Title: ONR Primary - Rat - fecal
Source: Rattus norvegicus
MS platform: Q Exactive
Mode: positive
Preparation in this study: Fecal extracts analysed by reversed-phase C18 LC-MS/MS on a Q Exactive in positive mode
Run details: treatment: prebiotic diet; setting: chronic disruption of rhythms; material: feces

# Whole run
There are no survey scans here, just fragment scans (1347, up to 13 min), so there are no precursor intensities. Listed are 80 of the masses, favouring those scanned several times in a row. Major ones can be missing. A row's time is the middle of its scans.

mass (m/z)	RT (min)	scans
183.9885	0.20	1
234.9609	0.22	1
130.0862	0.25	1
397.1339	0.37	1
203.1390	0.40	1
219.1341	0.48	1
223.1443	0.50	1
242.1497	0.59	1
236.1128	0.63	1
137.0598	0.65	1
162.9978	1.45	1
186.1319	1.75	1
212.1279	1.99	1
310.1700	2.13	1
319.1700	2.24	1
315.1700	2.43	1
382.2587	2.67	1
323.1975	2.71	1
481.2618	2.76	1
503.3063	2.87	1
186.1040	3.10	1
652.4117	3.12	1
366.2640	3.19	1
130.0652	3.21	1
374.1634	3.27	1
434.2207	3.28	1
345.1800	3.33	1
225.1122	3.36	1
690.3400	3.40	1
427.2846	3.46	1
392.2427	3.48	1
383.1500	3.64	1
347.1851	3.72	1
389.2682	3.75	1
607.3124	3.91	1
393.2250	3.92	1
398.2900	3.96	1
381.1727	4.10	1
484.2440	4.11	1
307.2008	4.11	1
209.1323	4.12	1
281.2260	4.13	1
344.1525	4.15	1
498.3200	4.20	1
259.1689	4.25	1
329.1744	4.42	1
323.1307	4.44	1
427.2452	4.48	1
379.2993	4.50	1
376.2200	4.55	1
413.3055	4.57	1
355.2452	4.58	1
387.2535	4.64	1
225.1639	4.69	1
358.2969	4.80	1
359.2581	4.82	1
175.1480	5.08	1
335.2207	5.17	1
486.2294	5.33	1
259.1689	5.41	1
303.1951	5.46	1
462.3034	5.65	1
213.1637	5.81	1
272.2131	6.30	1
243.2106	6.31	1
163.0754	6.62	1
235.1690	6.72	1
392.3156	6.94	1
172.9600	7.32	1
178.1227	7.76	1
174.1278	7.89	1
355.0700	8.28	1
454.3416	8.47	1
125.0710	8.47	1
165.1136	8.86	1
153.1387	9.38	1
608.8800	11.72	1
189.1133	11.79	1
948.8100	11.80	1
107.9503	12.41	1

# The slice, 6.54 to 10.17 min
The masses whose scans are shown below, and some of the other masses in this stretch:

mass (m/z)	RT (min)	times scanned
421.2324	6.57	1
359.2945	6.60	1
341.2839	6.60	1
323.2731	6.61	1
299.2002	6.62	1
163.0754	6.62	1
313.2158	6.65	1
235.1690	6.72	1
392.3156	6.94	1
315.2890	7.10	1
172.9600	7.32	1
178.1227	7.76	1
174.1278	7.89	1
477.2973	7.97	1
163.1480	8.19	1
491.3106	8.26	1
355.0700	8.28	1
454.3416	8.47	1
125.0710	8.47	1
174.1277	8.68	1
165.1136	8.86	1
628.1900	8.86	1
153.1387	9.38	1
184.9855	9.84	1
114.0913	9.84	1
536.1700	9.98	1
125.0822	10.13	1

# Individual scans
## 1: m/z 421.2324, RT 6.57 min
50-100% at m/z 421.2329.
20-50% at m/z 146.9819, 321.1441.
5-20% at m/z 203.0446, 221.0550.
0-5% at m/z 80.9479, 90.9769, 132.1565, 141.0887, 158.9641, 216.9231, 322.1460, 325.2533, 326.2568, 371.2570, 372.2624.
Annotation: Ion C18H39NaO7P+, likely [M+Na]+ of C18H39O7P; structure open. Estimated probability 0.99. Likely class: Organic phosphoric acids and derivatives.
Peak assignments:
  m/z 146.9819 C2H5NaO4P+
  m/z 203.0446 C6H13NaO4P+
  m/z 221.0550 C6H15NaO5P+
  m/z 321.1441 C12H27NaO6P+
  m/z 421.2329 C18H39NaO7P+ precursor
Possible structures for C18H39O7P [M+Na]+ (probability):
  Tri(butoxyethyl)phosphate, CCCCOCCOP(=O)(OCCOCCCC)OCCOCCCC: 17%
  other: 83%

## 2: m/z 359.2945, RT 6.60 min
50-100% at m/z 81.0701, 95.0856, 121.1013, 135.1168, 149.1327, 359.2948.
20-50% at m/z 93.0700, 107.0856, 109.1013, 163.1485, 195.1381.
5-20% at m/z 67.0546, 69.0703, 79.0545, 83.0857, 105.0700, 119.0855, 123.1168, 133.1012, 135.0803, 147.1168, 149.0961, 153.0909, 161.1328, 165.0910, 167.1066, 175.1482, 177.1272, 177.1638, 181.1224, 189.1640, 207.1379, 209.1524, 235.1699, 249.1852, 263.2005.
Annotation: Neutral formula C24H40O3 ([M+H-H2O]+); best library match Lithocholic acid, SMILES CC(CCC(=O)O)C1CCC2C3CCC4CC(O)CCC4(C)C3CCC12C. No standard was run, so an isomer is possible. Belongs to Lipids and lipid-like molecules > Steroids and steroid derivatives.
Peak assignments:
  m/z 67.0546 C5H7+
  m/z 69.0703 C5H9+
  m/z 79.0545 C6H7+
  m/z 81.0701 C6H9+
  m/z 83.0857 C6H11+
  m/z 93.0700 C7H9+
  m/z 95.0856 C7H11+
  m/z 105.0700 C8H9+
  m/z 107.0856 C8H11+
  m/z 109.1013 C8H13+
  m/z 119.0855 C9H11+
  m/z 121.1013 C9H13+
  m/z 123.1168 C9H15+
  m/z 133.1012 C10H13+
  m/z 135.0803 C9H11O+
  m/z 135.1168 C10H15+
  m/z 147.1168 C11H15+
  m/z 149.0961 C10H13O+
  m/z 149.1327 C11H17+
  m/z 153.0909 C9H13O2+
  m/z 161.1328 C12H17+
  m/z 163.1485 C12H19+
  m/z 167.1066 C10H15O2+
  m/z 175.1482 C13H19+
  m/z 177.1272 C12H17O+
  m/z 177.1638 C13H21+
  m/z 181.1224 C11H17O2+
  m/z 189.1640 C14H21+
  m/z 195.1381 C12H19O2+
  m/z 207.1379 C13H19O2+
  m/z 235.1699 C15H23O2+
  m/z 249.1852 C16H25O2+
  m/z 263.2005 C17H27O2+
  m/z 359.2948 C24H39O2+ precursor

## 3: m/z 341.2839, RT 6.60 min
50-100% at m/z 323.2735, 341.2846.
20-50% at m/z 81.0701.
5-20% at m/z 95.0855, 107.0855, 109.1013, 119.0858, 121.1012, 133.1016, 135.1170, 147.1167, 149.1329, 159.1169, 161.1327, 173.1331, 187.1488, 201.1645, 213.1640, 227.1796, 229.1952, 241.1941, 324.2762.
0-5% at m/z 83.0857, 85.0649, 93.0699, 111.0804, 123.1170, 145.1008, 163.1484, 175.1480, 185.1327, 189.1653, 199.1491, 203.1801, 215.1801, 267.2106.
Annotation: Elutes with scan 2, and together they fit one molecule, C24H40O3, as [M+H-H2O]+ there and [M+H-2H2O]+ here. That would make the ion C24H37O+.
Peak assignments:
  m/z 81.0701 C6H9+
  m/z 93.0699 C7H9+
  m/z 95.0855 C7H11+
  m/z 107.0855 C8H11+
  m/z 109.1013 C8H13+
  m/z 119.0858 C9H11+
  m/z 121.1012 C9H13+
  m/z 123.1170 C9H15+
  m/z 133.1016 C10H13+
  m/z 135.1170 C10H15+
  m/z 145.1008 C11H13+
  m/z 147.1167 C11H15+
  m/z 149.1329 C11H17+
  m/z 159.1169 C12H15+
  m/z 161.1327 C12H17+
  m/z 163.1484 C12H19+
  m/z 173.1331 C13H17+
  m/z 175.1480 C13H19+
  m/z 187.1488 C14H19+
  m/z 201.1645 C15H21+
  m/z 213.1640 C16H21+
  m/z 227.1796 C17H23+
  m/z 229.1952 C17H25+
  m/z 267.2106 C20H27+
  m/z 323.2735 C24H35+
  m/z 341.2846 C24H37O+ precursor
Possible structures (probability):
  CC(CCC=O)C1CCC2C3CCC4CC(O)CCC4(C)C3=CCC12C as [M+H-H2O]+: 4%
  CC(=O)CCCC1CCC2C3CC=C4CC(O)CCC4(C)C3CCC12C as [M+H-H2O]+: 3%
  Lithocholic acid, CC(CCC(=O)O)C1CCC2C3CCC4CC(O)CCC4(C)C3CCC12C as [M+H-2H2O]+: 3%
  other: 90%

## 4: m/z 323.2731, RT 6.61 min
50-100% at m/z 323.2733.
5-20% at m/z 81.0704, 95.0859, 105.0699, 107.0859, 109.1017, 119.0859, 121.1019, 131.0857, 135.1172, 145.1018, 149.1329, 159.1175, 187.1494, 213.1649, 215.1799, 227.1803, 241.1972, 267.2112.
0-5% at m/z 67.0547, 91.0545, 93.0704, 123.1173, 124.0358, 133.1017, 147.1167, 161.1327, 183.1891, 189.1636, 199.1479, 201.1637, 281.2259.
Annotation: Composition C24H35+; not identified further. Estimated probability 0.94.
Peak assignments:
  m/z 67.0547 C5H7+
  m/z 81.0704 C6H9+
  m/z 91.0545 C7H7+
  m/z 93.0704 C7H9+
  m/z 95.0859 C7H11+
  m/z 105.0699 C8H9+
  m/z 107.0859 C8H11+
  m/z 109.1017 C8H13+
  m/z 119.0859 C9H11+
  m/z 121.1019 C9H13+
  m/z 123.1173 C9H15+
  m/z 131.0857 C10H11+
  m/z 133.1017 C10H13+
  m/z 135.1172 C10H15+
  m/z 145.1018 C11H13+
  m/z 147.1167 C11H15+
  m/z 149.1329 C11H17+
  m/z 159.1175 C12H15+
  m/z 161.1327 C12H17+
  m/z 189.1636 C14H21+
  m/z 199.1479 C15H19+
  m/z 201.1637 C15H21+
  m/z 213.1649 C16H21+
  m/z 215.1799 C16H23+
  m/z 227.1803 C17H23+
  m/z 267.2112 C20H27+
  m/z 281.2259 C21H29+
  m/z 323.2733 C24H35+ precursor

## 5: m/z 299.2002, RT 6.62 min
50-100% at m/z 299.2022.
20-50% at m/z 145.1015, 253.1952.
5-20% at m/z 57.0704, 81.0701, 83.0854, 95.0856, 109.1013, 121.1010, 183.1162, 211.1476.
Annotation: Composition C20H27O2+; not identified further. Estimated probability 1.00. Likely class: Prenol lipids.
Peak assignments:
  m/z 57.0704 C4H9+
  m/z 81.0701 C6H9+
  m/z 83.0854 C6H11+
  m/z 95.0856 C7H11+
  m/z 109.1013 C8H13+
  m/z 121.1010 C9H13+
  m/z 145.1015 C11H13+
  m/z 183.1162 C14H15+
  m/z 211.1476 C16H19+
  m/z 253.1952 C19H25+
  m/z 299.2022 C20H27O2+ precursor

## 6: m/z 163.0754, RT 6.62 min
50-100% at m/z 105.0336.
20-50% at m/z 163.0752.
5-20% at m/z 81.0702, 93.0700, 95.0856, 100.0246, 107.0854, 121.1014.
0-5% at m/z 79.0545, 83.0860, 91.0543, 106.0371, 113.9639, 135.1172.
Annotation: Composition C10H11O2+; not identified further. Estimated probability 1.00.
Peak assignments:
  m/z 81.0702 C6H9+
  m/z 93.0700 C7H9+
  m/z 105.0336 C7H5O+
  m/z 107.0854 C8H11+
  m/z 163.0752 C10H11O2+ precursor

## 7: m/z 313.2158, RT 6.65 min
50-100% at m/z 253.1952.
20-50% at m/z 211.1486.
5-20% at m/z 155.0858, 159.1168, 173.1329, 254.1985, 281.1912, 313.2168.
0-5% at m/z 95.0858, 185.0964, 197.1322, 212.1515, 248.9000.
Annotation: Composition C21H29O2+; not identified further. Estimated probability 1.00. Likely class: Prenol lipids.
Peak assignments:
  m/z 155.0858 C12H11+
  m/z 159.1168 C12H15+
  m/z 173.1329 C13H17+
  m/z 211.1486 C16H19+
  m/z 253.1952 C19H25+
  m/z 281.1912 C20H25O+
  m/z 313.2168 C21H29O2+ precursor

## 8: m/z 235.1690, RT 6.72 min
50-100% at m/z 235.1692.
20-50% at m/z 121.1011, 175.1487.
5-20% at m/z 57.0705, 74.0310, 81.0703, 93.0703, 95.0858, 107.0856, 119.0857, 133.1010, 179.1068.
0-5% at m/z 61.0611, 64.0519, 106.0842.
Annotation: Composition C15H23O2+; not identified further. Estimated probability 0.91.
Peak assignments:
  m/z 57.0705 C4H9+
  m/z 81.0703 C6H9+
  m/z 93.0703 C7H9+
  m/z 95.0858 C7H11+
  m/z 107.0856 C8H11+
  m/z 119.0857 C9H11+
  m/z 121.1011 C9H13+
  m/z 133.1010 C10H13+
  m/z 175.1487 C13H19+
  m/z 179.1068 C11H15O2+
  m/z 235.1692 C15H23O2+ precursor

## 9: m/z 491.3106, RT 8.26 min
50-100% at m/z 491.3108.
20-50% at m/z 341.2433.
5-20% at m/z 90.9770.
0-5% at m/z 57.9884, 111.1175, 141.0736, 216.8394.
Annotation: Candidate ion formulas, none certain: C27H43N2O6+ 0.09. Fragments with one fitting formula: 111.1175 C8H15+.

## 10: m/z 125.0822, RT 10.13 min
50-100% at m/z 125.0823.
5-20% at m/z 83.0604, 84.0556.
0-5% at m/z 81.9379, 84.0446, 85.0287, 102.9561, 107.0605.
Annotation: Composition C5H9N4+; not identified further. Estimated probability 1.00.
Peak assignments:
  m/z 83.0604 C4H7N2+
  m/z 84.0556 C3H6N3+
  m/z 125.0823 C5H9N4+ precursor

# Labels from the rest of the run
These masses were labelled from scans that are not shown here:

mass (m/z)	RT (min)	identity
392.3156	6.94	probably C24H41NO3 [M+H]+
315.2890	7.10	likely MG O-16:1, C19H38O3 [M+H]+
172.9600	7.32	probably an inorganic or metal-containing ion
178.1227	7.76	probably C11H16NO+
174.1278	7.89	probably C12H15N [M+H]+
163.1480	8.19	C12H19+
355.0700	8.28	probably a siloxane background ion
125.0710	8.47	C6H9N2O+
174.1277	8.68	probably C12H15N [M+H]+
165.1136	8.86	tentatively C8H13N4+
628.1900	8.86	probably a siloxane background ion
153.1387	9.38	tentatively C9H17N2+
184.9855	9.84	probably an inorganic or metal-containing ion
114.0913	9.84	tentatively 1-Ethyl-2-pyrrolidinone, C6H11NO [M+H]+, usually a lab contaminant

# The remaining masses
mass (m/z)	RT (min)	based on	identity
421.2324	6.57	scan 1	probably C18H39O7P [M+Na]+
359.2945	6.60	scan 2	putatively Lithocholic acid, C24H40O3 [M+H-H2O]+
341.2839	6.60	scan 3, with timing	probably [M+H-2H2O]+ of the molecule that gives 359.2945 (putatively Lithocholic acid)
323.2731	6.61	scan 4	C24H35+
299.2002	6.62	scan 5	C20H27O2+
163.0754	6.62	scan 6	C10H11O2+
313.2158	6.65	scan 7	C21H29O2+
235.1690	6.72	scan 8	C15H23O2+
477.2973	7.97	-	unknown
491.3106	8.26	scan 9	unknown
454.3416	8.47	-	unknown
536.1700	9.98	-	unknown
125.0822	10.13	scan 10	C5H9N4+

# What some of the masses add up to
- At 6.60 min, 2 masses probably come from one molecule, putatively Lithocholic acid (C24H40O3): 359.2945 [M+H-H2O]+ and 341.2839 [M+H-2H2O]+.